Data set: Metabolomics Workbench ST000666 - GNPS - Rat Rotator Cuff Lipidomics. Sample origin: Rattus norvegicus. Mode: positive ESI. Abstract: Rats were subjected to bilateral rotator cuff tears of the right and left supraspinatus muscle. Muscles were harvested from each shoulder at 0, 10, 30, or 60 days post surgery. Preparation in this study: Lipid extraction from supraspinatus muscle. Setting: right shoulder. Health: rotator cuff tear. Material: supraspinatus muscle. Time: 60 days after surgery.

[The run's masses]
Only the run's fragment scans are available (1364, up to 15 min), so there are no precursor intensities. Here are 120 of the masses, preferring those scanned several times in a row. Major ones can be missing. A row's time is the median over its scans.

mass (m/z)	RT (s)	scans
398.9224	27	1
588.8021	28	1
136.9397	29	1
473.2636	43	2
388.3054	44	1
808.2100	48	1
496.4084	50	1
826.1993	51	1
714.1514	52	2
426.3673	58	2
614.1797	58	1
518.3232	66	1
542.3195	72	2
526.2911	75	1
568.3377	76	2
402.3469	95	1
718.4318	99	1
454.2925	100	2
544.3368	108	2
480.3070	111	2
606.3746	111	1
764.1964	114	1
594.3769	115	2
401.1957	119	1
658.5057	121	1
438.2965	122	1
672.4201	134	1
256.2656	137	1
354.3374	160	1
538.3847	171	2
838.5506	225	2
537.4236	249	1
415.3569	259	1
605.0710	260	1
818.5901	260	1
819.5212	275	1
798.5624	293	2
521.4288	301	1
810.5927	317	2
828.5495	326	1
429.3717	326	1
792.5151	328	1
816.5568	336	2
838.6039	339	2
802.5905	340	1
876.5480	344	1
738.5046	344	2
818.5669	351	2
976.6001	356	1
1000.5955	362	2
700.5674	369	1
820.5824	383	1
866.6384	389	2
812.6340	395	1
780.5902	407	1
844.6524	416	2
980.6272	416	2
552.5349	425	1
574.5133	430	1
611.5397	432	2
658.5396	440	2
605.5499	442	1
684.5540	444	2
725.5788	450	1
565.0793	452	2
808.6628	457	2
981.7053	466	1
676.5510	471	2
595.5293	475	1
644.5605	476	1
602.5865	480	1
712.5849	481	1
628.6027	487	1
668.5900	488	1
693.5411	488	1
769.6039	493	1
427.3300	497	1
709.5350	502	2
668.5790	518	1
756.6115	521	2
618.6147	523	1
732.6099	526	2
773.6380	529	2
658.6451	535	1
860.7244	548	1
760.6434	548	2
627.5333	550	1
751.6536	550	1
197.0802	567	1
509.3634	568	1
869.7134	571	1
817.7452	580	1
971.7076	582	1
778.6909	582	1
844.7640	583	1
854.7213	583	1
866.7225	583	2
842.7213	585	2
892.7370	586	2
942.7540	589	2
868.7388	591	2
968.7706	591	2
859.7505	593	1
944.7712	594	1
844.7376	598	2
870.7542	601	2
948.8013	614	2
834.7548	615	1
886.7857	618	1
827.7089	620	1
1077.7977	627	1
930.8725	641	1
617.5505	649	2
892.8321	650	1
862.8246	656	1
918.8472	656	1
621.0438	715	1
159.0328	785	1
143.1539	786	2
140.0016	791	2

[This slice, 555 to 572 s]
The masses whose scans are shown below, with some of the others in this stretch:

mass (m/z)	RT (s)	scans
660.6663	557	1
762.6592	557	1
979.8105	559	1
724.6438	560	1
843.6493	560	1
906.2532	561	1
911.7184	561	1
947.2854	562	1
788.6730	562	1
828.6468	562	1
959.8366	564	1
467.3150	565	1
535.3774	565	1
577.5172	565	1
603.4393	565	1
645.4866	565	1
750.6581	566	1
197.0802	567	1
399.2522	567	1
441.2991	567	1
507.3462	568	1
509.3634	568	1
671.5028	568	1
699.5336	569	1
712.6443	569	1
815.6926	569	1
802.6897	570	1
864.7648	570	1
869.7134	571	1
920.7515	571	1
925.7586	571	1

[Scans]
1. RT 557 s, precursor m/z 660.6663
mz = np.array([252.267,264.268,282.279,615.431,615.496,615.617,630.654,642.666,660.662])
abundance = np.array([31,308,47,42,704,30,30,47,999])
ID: Best ion formula, uncertain: C44H86NO2+.

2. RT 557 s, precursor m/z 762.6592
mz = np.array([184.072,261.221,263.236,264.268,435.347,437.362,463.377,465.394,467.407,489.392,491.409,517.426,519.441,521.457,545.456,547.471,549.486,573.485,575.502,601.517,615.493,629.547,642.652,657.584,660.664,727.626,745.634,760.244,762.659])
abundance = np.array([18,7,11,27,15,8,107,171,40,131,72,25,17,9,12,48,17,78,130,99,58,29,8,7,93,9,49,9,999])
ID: Composition C47H88NO6+; not identified further. Likely class: Glycerolipids.
Annotated peaks: 762.659 precursor | 745.634 C47H85O6+ (NH3 lost) | 727.626 C47H83O5+ (H2O + NH3 lost) | 660.664 C44H86NO2+ | 642.652 C44H84NO+ | 629.547 C41H73O4+ | 601.517 C39H69O4+ | 575.502 C37H67O4+ | 573.485 C37H65O4+ | 549.486 C35H65O4+ | 547.471 C35H63O4+ | 545.456 C35H61O4+ | 521.457 C33H61O4+ | 519.441 C33H59O4+ | 517.426 C33H57O4+ | 491.409 C31H55O4+ | 489.392 C31H53O4+ | 467.407 C29H55O4+ | 465.394 C29H53O4+ | 463.377 C29H51O4+ | 437.362 C27H49O4+ | 435.347 C27H47O4+ | 264.268 C18H34N+ | 263.236 C18H31O+ | 261.221 C18H29O+

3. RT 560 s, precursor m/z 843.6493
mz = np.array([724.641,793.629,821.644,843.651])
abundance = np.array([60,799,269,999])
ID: Best ion formula, uncertain: C53H88NaO6+.

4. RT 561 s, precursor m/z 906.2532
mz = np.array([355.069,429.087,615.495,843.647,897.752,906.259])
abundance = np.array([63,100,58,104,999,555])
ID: Reads as siloxane background ion. This scan alone may not settle the call.

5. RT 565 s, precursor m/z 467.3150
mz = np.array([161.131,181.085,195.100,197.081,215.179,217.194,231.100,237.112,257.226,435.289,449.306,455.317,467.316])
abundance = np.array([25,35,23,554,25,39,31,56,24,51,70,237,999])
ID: The ion is best explained as C30H43O4+.
Annotated peaks: 467.316 precursor | 449.306 C30H41O3+ (H2O lost) | 435.289 C29H39O3+ (CH4O lost) | 257.226 C19H29+ | 237.112 C13H17O4+ | 231.100 C14H15O3+ | 217.194 C16H25+ | 215.179 C16H23+ | 197.081 C10H13O4+ | 195.100 C11H15O3+ | 161.131 C12H17+

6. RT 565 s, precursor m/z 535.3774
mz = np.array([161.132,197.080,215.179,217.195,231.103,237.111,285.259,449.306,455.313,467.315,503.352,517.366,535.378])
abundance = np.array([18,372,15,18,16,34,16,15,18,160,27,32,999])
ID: Neutral losses: C5H8 to 467.315. Candidate ion formulas, none certain: C35H51O4+, score 0.82. If C35H51O4+: fragments: 517.366 C35H49O3+, 503.352 C34H47O3+, 467.315 C30H43O4+, 455.313 C29H43O4+, 449.306 C30H41O3+, 285.259 C21H33+, 237.111 C13H17O4+, 231.103 C14H15O3+, 217.195 C16H25+, 215.179 C16H23+, 197.080 C10H13O4+, 161.132 C12H17+.

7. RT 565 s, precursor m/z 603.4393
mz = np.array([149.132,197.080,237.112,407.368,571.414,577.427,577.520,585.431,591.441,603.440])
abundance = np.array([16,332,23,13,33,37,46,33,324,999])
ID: Candidate ion formulas, none certain: C40H59O4+, score 0.71; C32H63N2O6S+, score 0.16. The first would be C40H58O4 as [M+H]+. If C40H59O4+: fragment formulas: 585.431 C40H57O3+, 577.427 C38H57O4+, 571.414 C39H55O3+, 407.368 C30H47+, 237.112 C13H17O4+, 197.080 C10H13O4+, 149.132 C11H17+.

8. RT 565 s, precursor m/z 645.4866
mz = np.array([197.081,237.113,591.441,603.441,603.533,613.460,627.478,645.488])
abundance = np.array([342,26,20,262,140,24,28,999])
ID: Best ion formula, uncertain: C43H65O4+.
Annotated peaks: 645.488 precursor | 627.478 C43H63O3+ (H2O lost) | 613.460 C42H61O3+ (CH4O lost) | 603.441 C40H59O4+ (C3H6 lost) | 591.441 C39H59O4+ (C4H6 lost) | 237.113 C13H17O4+ | 197.081 C10H13O4+

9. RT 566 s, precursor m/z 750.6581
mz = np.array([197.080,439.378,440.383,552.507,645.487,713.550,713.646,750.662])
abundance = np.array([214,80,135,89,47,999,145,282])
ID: Best ion formula, uncertain: C46H88NO6+. This scan alone may not settle the call. Much of the strong signal is not assigned to this ion.

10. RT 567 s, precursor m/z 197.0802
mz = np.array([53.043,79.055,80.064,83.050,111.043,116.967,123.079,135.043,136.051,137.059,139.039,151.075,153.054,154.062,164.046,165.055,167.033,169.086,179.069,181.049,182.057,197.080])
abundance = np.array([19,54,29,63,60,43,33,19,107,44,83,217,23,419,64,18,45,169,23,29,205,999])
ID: Composition C10H13O4+; not identified further.
Annotated peaks: 197.080 precursor | 182.057 C9H10O4+• | 181.049 C9H9O4+ (CH4 lost) | 169.086 C9H13O3+ (CO lost) | 167.033 C8H7O4+ (C2H6 lost) | 165.055 C9H9O3+ (CH4O lost) | 164.046 C9H8O3+• | 154.062 C8H10O3+• | 153.054 C8H9O3+ (C2H4O lost) | 151.075 C9H11O2+ (CH2O2 lost) | 139.039 C7H7O3+ (C3H6O lost) | 137.059 C8H9O2+ (C2H4O2 lost) | 136.051 C8H8O2+• | 135.043 C8H7O2+ (C2H6O2 lost) | 111.043 C6H7O2+ (C4H6O2 lost) | 83.050 C5H7O+ | 79.055 C6H7+

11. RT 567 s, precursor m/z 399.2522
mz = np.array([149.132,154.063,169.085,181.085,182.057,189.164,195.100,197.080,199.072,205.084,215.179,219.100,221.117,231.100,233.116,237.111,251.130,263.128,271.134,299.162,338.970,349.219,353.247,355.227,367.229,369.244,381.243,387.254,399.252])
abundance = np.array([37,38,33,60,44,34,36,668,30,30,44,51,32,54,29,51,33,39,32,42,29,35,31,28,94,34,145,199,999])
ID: Composition C25H35O4+; not identified further.
Annotated peaks: 399.252 precursor | 381.243 C25H33O3+ (H2O lost) | 369.244 C24H33O3+ (CH2O lost) | 355.227 C23H31O3+ (C2H4O lost) | 353.247 C24H33O2+ (CH2O2 lost) | 299.162 C19H23O3+ | 271.134 C17H19O3+ | 263.128 C15H19O4+ | 237.111 C13H17O4+ | 233.116 C14H17O3+ | 231.100 C14H15O3+ | 221.117 C13H17O3+ | 215.179 C16H23+ | 197.080 C10H13O4+ | 195.100 C11H15O3+ | 189.164 C14H21+ | 181.085 C10H13O3+ | 169.085 C9H13O3+ | 149.132 C11H17+

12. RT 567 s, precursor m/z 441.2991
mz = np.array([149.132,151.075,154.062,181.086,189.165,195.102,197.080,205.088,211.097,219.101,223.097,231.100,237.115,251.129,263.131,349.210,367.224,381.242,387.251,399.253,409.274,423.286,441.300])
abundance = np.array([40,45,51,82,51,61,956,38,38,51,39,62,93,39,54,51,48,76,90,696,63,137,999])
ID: Best ion formula, uncertain: C28H41O4+. This scan alone may not settle the call.
Annotated peaks: 441.300 precursor | 409.274 C27H37O3+ (CH4O lost) | 399.253 C25H35O4+ (C3H6 lost) | 387.251 C24H35O4+ (C4H6 lost) | 381.242 C25H33O3+ (C3H8O lost) | 367.224 C24H31O3+ (C4H10O lost) | 223.097 C12H15O4+ | 219.101 C13H15O3+ | 211.097 C11H15O4+ | 197.080 C10H13O4+ | 195.102 C11H15O3+ | 189.165 C14H21+ | 181.086 C10H13O3+ | 151.075 C9H11O2+ | 149.132 C11H17+

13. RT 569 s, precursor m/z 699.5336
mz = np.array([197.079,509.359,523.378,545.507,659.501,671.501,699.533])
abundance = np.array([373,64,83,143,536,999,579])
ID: Reads as inorganic or metal-containing ion.

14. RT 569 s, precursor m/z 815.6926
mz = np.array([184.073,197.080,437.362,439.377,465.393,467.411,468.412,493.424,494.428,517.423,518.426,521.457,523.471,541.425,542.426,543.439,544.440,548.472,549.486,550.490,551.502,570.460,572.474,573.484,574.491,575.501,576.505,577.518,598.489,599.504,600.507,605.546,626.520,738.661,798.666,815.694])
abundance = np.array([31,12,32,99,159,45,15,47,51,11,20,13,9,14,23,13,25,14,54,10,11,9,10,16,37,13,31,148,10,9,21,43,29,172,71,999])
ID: Best ion formula, uncertain: C51H92NO6+. What was isolated is the M+1 isotope of that ion.

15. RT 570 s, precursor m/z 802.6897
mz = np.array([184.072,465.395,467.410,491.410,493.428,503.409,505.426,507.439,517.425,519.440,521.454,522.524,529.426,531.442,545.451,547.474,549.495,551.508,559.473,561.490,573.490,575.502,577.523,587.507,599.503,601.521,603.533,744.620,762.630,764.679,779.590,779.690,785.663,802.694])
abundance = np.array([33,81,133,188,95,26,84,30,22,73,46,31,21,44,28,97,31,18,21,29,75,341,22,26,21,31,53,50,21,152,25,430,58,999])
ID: Best ion formula, uncertain: C50H92NO6+. Likely class: Glycerolipids. This scan alone may not settle the call.
Annotated peaks: 802.694 precursor | 785.663 C50H89O6+ (NH3 lost) | 764.679 C47H90NO6+ (C3H2 lost) | 603.533 C39H71O4+ | 601.521 C39H69O4+ | 599.503 C39H67O4+ | 575.502 C37H67O4+ | 573.490 C37H65O4+ | 561.490 C36H65O4+ | 559.473 C36H63O4+ | 547.474 C35H63O4+ | 531.442 C34H59O4+ | 529.426 C34H57O4+ | 522.524 C34H68NO2+ | 521.454 C33H61O4+ | 519.440 C33H59O4+ | 517.425 C33H57O4+ | 507.439 C32H59O4+ | 505.426 C32H57O4+ | 503.409 C32H55O4+ | 493.428 C31H57O4+ | 491.410 C31H55O4+ | 467.410 C29H55O4+ | 465.395 C29H53O4+

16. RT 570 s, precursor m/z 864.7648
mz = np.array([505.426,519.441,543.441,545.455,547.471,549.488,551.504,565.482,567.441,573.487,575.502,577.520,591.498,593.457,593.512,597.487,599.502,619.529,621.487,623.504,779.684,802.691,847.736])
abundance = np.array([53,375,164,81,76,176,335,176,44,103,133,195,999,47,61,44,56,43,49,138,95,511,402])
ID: Composition C53H102NO7+; not identified further. Likely class: Glycerolipids.
Annotated peaks: 847.736 C53H99O7+ (NH3 lost) | 802.691 C50H92NO6+ | 619.529 C39H71O5+ | 593.512 C37H69O5+ | 591.498 C37H67O5+ | 577.520 C37H69O4+ | 575.502 C37H67O4+ | 565.482 C35H65O5+ | 551.504 C35H67O4+ | 549.488 C35H65O4+ | 547.471 C35H63O4+ | 519.441 C33H59O4+ | 505.426 C32H57O4+

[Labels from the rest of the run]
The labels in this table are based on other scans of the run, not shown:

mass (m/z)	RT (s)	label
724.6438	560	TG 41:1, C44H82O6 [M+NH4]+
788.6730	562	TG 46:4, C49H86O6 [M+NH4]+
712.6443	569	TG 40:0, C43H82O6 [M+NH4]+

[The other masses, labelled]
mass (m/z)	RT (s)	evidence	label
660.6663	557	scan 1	tentatively C44H86NO2+
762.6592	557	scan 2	C47H88NO6+
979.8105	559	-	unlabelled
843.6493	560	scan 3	tentatively C53H88NaO6+
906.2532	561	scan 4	probably a siloxane background ion
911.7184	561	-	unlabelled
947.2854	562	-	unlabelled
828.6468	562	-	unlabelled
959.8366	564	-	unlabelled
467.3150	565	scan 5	C30H43O4+
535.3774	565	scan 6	unlabelled
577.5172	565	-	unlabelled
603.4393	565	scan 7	unlabelled
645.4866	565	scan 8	tentatively C43H65O4+
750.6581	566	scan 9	tentatively C46H88NO6+ (the spectrum may be mixed)
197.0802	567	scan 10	C10H13O4+
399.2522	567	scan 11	C25H35O4+
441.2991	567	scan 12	tentatively C28H41O4+
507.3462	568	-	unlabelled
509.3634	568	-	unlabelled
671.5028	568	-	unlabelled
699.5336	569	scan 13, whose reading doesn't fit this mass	unlabelled
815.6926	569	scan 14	perhaps an isotope peak of C51H92NO6+
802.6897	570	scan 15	tentatively C50H92NO6+
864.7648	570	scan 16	C53H102NO7+
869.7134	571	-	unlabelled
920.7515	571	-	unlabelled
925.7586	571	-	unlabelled